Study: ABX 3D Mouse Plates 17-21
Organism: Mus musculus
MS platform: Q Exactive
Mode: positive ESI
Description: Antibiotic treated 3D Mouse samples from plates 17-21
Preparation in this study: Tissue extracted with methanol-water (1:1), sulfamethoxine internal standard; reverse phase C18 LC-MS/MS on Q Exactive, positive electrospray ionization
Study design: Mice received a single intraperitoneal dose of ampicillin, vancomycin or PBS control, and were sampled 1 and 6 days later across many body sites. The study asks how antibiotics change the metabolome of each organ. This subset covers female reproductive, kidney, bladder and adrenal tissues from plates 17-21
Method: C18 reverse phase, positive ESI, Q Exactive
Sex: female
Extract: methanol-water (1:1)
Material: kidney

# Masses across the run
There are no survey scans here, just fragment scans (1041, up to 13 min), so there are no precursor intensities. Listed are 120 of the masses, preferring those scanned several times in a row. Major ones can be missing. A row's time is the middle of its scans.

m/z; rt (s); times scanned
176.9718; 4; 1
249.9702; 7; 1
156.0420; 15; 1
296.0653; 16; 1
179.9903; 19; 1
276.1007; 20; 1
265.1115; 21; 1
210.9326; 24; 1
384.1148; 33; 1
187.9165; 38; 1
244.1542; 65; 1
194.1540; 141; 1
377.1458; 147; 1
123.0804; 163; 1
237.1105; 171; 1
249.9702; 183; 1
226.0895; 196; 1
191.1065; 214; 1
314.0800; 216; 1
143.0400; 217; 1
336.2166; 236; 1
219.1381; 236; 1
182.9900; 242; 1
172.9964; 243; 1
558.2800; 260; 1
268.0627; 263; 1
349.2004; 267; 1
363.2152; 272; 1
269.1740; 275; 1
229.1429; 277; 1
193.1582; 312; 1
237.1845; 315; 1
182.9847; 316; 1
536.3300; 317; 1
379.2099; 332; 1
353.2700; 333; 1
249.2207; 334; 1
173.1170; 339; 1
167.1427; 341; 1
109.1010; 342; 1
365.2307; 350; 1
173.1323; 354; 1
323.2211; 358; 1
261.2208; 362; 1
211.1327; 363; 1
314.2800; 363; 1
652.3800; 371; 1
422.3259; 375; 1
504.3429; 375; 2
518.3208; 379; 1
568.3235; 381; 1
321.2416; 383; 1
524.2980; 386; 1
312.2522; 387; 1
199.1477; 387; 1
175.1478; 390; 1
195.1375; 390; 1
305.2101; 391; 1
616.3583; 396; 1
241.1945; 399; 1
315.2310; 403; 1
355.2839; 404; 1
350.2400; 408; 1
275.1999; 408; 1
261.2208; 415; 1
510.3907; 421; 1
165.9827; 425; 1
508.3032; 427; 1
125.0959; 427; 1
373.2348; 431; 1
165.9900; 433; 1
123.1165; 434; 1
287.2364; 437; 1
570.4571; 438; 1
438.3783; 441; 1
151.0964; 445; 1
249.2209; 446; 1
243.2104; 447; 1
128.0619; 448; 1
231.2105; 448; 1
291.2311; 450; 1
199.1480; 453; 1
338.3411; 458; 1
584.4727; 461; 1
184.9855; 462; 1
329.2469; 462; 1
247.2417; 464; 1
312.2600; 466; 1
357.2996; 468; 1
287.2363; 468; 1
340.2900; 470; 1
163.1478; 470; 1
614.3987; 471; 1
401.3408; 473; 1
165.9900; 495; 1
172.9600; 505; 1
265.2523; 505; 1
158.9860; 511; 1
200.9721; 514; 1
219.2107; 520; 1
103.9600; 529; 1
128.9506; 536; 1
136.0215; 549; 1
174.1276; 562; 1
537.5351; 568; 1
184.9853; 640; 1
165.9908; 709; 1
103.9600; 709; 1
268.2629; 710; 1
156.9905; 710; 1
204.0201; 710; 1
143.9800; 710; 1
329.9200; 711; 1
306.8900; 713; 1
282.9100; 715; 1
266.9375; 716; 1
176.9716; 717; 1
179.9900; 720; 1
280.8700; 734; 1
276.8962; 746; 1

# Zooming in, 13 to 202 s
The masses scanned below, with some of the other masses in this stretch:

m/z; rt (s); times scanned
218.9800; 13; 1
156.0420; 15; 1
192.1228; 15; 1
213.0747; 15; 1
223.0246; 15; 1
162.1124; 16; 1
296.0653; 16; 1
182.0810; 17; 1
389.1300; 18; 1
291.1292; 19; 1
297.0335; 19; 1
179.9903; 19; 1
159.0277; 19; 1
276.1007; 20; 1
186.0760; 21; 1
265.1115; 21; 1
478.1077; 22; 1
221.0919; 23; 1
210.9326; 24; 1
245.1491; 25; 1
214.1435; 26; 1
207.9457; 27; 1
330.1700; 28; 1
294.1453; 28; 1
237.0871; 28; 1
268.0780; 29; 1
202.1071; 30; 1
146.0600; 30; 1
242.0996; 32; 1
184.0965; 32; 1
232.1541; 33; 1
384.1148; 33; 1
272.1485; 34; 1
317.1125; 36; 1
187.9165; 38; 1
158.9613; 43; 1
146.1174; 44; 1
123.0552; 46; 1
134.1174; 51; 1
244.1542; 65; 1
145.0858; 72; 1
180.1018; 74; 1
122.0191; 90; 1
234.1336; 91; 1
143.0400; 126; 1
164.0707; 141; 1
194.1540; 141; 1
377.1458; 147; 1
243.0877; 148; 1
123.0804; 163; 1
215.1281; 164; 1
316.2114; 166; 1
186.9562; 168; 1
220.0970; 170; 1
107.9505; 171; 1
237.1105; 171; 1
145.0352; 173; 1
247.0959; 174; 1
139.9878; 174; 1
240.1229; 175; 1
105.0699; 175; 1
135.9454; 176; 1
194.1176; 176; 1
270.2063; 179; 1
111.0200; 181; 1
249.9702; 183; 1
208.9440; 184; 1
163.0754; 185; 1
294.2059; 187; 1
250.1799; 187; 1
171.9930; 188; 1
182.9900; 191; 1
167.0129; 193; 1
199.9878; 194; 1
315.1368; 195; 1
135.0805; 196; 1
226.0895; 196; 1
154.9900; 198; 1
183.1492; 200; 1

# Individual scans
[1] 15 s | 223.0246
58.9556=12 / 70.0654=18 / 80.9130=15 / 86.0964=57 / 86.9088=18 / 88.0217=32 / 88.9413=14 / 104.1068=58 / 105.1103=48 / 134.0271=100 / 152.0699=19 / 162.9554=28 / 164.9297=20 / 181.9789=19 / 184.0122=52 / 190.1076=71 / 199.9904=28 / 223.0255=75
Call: No confident formula. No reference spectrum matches.

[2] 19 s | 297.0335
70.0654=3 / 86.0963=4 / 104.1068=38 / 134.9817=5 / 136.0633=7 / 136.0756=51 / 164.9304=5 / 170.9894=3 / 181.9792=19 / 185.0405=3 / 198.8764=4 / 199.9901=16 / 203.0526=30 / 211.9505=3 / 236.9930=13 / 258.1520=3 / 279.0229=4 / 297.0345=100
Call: Tentative composition C7H15NaO9P+. Another ion of the same compound would help confirm this. Much of the strong signal is not assigned to this ion.

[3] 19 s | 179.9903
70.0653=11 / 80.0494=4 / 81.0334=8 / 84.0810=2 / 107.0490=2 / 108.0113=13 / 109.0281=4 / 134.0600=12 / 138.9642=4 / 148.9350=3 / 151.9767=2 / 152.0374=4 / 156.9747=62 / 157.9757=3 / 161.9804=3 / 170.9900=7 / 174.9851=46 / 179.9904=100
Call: Likely inorganic or metal-containing ion. A better scan would help confirm this. Estimated probability 0.78.

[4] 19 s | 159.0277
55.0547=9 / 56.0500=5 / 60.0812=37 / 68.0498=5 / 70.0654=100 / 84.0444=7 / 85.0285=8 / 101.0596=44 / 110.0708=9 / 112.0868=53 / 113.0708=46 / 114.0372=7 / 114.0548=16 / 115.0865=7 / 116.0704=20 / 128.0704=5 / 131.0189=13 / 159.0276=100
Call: Likely inorganic or metal-containing ion. A better scan would help confirm this. Estimated probability 0.78.

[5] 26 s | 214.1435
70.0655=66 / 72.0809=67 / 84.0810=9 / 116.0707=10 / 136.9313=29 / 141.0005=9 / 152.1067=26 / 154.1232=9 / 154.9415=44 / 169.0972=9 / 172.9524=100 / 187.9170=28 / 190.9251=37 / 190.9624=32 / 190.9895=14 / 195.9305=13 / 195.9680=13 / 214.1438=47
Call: C11H20NO3+; most likely C11H19NO3 as [M+H]+. No structure assigned. Much of the strong signal is not assigned to this ion.

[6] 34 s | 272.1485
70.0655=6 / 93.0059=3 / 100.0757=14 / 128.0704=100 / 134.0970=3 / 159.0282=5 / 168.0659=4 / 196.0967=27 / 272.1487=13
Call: Tentative composition C13H22NO5+. Estimated probability 0.63.
Fragment ions:
  70.0655 C4H8N+
  100.0757 C5H10NO+
  128.0704 C6H10NO2+
  159.0282 C6H7O5+
  196.0967 C10H14NO3+
  272.1487 precursor

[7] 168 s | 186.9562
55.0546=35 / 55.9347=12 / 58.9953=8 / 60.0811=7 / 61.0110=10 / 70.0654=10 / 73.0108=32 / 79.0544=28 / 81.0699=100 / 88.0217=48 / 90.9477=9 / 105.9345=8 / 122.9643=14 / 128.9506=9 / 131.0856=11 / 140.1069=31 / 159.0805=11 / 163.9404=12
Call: No confident formula. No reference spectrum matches.

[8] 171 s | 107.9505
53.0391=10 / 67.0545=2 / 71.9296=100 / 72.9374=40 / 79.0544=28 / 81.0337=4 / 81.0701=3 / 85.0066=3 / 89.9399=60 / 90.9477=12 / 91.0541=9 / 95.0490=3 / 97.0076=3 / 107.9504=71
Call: Likely inorganic or metal-containing ion. Estimated probability 0.80.

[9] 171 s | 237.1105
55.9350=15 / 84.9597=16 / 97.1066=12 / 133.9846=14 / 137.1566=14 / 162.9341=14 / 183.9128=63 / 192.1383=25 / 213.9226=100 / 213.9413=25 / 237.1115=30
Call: Likely inorganic or metal-containing ion. Estimated probability 0.80.

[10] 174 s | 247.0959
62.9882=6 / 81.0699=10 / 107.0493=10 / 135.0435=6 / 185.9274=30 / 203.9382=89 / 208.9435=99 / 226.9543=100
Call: Low-mass fragments fit 107.0493 C7H7O+, 81.0699 C6H9+. No confident formula. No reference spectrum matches.

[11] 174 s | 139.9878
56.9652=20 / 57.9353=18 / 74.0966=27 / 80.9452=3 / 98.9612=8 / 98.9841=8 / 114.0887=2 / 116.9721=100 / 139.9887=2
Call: Likely inorganic or metal-containing ion. Estimated probability 0.80.

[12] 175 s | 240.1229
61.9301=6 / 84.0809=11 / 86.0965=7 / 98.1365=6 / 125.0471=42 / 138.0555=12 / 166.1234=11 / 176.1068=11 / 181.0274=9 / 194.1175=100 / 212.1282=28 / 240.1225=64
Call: C12H18NO4+; most likely C12H17NO4 as [M+H]+. No structure assigned. Estimated probability 0.95.
Fragment ions:
  84.0809 C5H10N+
  86.0965 C5H12N+
  125.0471 C6H7NO2+•
  138.0555 C7H8NO2+
  166.1234 C10H16NO+
  176.1068 C11H14NO+
  194.1175 C11H16NO2+
  212.1282 C11H18NO3+
  240.1225 precursor
Chance of each structure for C12H17NO4 [M+H]+:
  CC(C)CC(Nc1ccc(O)c(O)c1)C(=O)O (in silico) 0.16
  something else 0.84

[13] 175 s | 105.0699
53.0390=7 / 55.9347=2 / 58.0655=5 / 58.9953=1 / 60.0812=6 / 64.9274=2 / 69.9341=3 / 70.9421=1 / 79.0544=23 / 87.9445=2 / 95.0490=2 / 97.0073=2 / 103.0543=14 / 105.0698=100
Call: Ion formula C8H9+; adduct and structure open.

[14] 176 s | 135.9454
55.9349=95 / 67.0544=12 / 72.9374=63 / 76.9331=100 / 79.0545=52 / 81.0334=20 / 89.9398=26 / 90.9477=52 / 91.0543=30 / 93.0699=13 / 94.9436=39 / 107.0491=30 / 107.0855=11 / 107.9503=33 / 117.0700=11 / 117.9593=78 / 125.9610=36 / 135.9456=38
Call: Likely inorganic or metal-containing ion. Estimated probability 0.80.

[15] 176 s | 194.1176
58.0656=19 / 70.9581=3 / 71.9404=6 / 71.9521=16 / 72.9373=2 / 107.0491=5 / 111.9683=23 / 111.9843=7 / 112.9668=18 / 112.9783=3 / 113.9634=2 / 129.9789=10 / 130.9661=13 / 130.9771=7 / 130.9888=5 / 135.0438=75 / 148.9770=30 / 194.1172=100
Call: Tentatively (4-carboxyphenyl)methyl-trimethylazanium, C[N+](C)(C)Cc1ccc(C(=O)O)cc1 (C11H16NO2, [M]+).

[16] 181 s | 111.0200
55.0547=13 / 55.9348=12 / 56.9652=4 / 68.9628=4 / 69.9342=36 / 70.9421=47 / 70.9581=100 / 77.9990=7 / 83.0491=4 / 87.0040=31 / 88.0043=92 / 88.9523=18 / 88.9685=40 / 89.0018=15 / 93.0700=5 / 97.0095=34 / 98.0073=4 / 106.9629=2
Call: Likely inorganic or metal-containing ion. A better scan would help confirm this. Estimated probability 0.78.

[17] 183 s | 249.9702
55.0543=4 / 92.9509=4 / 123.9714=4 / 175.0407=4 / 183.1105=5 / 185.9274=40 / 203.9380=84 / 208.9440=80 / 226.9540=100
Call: Likely inorganic or metal-containing ion. Estimated probability 0.80.

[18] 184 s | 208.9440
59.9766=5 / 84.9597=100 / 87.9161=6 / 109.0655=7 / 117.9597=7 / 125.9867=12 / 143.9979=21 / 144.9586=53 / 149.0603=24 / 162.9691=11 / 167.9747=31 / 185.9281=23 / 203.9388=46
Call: Likely inorganic or metal-containing ion. Estimated probability 0.80.

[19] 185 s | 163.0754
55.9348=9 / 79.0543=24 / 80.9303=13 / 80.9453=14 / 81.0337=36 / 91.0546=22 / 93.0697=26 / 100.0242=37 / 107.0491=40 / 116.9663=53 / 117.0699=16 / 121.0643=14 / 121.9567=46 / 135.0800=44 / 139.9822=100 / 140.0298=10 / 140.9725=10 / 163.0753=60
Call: Ion formula C10H11O2+; adduct and structure open. A better scan would help confirm this.

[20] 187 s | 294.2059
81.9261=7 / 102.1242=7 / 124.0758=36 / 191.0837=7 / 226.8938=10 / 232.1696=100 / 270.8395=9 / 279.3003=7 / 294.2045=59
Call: Ion formula C17H28NO3+; adduct and structure open. Estimated probability 0.97.
Fragment ions:
  124.0758 C7H10NO+
  232.1696 C15H22NO+
  294.2045 precursor

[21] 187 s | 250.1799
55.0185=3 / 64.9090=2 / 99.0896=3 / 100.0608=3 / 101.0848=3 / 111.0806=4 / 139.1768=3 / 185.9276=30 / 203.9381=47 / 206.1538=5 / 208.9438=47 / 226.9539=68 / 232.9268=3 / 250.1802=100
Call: Likely inorganic or metal-containing ion. Estimated probability 0.80.

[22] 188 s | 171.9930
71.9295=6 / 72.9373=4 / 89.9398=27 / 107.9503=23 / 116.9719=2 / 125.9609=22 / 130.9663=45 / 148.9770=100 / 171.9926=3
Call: Likely inorganic or metal-containing ion. Estimated probability 0.80.

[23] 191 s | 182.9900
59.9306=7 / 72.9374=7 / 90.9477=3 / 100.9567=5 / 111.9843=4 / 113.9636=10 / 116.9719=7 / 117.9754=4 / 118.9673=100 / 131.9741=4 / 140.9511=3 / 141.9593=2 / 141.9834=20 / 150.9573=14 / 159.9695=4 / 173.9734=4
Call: Likely inorganic or metal-containing ion. Estimated probability 0.80.

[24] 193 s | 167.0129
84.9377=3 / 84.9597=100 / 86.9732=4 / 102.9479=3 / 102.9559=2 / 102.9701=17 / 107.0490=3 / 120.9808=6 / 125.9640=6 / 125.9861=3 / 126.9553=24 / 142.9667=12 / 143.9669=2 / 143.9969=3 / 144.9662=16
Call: Likely inorganic or metal-containing ion. Estimated probability 0.80.

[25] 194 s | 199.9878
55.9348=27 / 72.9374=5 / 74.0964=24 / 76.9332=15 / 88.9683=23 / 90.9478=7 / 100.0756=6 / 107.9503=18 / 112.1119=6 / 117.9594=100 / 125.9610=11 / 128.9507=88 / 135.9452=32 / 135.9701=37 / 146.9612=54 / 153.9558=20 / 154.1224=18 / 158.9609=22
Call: Likely inorganic or metal-containing ion. Estimated probability 0.80.

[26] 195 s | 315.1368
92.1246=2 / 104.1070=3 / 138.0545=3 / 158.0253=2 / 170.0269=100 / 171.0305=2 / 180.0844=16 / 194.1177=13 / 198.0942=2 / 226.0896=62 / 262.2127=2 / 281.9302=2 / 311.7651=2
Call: Candidate ion formulas, none certain: C14H23N2O4S+ 0.79. Top candidate: [M+H]+ of C14H22N2O4S. If C14H23N2O4S+: assigned product ions: 226.0896 C11H16NO2S+, 194.1177 C11H16NO2+, 180.0844 C10H14NS+, 170.0269 C7H8NO2S+. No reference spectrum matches.

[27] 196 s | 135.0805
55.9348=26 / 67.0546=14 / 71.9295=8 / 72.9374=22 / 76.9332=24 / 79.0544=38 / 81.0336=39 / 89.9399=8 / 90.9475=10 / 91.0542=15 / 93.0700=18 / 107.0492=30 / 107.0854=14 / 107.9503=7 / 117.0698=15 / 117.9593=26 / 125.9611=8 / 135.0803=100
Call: Ion formula C9H11O+; adduct and structure open. A better scan would help confirm this. Estimated probability 0.95.
Fragment ions:
  67.0546 C5H7+
  79.0544 C6H7+
  81.0336 C5H5O+
  91.0542 C7H7+
  93.0700 C7H9+
  107.0492 C7H7O+
  107.0854 C8H11+
  117.0698 C9H9+
  135.0803 precursor

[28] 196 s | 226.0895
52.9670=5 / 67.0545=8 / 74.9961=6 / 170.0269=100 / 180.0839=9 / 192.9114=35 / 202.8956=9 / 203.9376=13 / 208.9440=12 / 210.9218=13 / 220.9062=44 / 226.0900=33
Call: Tentative composition C11H16NO2S+. Another ion of the same compound would help confirm this.

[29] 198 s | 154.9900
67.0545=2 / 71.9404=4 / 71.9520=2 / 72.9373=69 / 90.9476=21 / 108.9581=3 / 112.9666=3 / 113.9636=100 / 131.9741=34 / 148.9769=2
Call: Likely inorganic or metal-containing ion. Estimated probability 0.80.

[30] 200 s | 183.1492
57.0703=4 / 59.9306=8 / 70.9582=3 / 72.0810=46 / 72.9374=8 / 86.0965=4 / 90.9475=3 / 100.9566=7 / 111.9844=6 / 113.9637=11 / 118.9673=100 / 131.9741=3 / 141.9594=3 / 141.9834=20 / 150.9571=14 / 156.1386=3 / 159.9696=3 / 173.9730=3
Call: Tentative composition C10H19N2O+. Much of the strong signal is not assigned to this ion.

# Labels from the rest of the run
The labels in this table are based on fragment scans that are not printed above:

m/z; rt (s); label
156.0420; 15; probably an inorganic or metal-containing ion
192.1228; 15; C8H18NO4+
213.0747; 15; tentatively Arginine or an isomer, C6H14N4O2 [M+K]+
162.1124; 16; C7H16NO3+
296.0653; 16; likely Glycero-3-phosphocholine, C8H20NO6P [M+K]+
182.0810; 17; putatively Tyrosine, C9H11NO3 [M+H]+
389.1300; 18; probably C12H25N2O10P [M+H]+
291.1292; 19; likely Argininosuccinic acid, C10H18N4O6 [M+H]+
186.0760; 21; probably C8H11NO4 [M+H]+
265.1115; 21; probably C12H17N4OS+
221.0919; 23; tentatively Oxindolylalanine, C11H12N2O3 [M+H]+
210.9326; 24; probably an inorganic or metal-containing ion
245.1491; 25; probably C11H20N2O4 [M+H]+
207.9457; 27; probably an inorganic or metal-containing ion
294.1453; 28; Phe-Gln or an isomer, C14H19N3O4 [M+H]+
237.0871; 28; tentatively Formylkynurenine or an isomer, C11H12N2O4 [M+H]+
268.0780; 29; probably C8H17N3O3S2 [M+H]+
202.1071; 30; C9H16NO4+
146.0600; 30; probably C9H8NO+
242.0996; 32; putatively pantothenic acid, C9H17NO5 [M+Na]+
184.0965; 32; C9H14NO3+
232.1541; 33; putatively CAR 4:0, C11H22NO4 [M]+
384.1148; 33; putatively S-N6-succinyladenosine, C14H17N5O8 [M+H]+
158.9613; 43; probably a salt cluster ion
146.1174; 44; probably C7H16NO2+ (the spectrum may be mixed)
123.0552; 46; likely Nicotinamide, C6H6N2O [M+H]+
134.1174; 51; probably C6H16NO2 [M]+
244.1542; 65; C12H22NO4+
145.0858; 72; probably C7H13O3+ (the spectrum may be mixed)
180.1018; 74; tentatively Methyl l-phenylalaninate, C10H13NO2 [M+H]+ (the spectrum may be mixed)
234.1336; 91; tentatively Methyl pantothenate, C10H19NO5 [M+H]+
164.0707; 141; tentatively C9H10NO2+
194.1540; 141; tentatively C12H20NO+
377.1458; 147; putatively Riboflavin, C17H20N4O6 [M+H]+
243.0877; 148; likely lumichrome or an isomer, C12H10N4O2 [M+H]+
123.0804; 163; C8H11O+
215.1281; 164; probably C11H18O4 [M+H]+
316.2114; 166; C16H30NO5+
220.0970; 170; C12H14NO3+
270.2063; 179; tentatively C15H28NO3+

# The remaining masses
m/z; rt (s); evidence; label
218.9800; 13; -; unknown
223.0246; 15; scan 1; unknown
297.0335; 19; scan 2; tentatively C7H15NaO9P+ (the spectrum may be mixed)
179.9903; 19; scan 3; probably an inorganic or metal-containing ion
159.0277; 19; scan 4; probably an inorganic or metal-containing ion
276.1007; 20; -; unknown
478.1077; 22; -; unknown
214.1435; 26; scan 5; probably C11H19NO3 [M+H]+ (the spectrum may be mixed)
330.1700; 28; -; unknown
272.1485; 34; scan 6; tentatively C13H22NO5+
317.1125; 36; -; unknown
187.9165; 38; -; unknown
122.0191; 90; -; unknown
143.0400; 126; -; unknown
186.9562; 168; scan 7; unknown
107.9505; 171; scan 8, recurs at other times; probably an inorganic or metal-containing ion (perhaps background, or a peak's tail)
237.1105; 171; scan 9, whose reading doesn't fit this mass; unknown
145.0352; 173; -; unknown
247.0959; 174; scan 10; unknown
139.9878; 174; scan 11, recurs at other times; probably an inorganic or metal-containing ion (perhaps background, or a peak's tail)
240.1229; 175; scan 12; probably C12H17NO4 [M+H]+
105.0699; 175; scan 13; probably C8H9+
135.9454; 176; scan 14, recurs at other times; probably an inorganic or metal-containing ion (perhaps background, or a peak's tail)
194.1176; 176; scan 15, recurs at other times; tentatively (4-carboxyphenyl)methyl-trimethylazanium, C11H16NO2 [M]+, usually a lab contaminant (perhaps background, or a peak's tail)
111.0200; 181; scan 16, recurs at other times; probably an inorganic or metal-containing ion (perhaps background, or a peak's tail)
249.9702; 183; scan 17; probably an inorganic or metal-containing ion
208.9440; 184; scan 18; probably an inorganic or metal-containing ion
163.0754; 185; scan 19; probably C10H11O2+
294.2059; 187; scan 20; C17H28NO3+
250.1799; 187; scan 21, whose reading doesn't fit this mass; unknown
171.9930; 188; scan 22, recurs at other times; probably an inorganic or metal-containing ion (perhaps background, or a peak's tail)
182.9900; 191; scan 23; probably an inorganic or metal-containing ion
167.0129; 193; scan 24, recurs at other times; probably an inorganic or metal-containing ion (perhaps background, or a peak's tail)
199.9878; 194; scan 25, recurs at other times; probably an inorganic or metal-containing ion (perhaps background, or a peak's tail)
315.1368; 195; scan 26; unknown
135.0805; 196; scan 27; probably C9H11O+
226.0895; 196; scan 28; tentatively C11H16NO2S+
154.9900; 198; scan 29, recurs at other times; probably an inorganic or metal-containing ion (perhaps background, or a peak's tail)
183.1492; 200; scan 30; tentatively C10H19N2O+ (the spectrum may be mixed)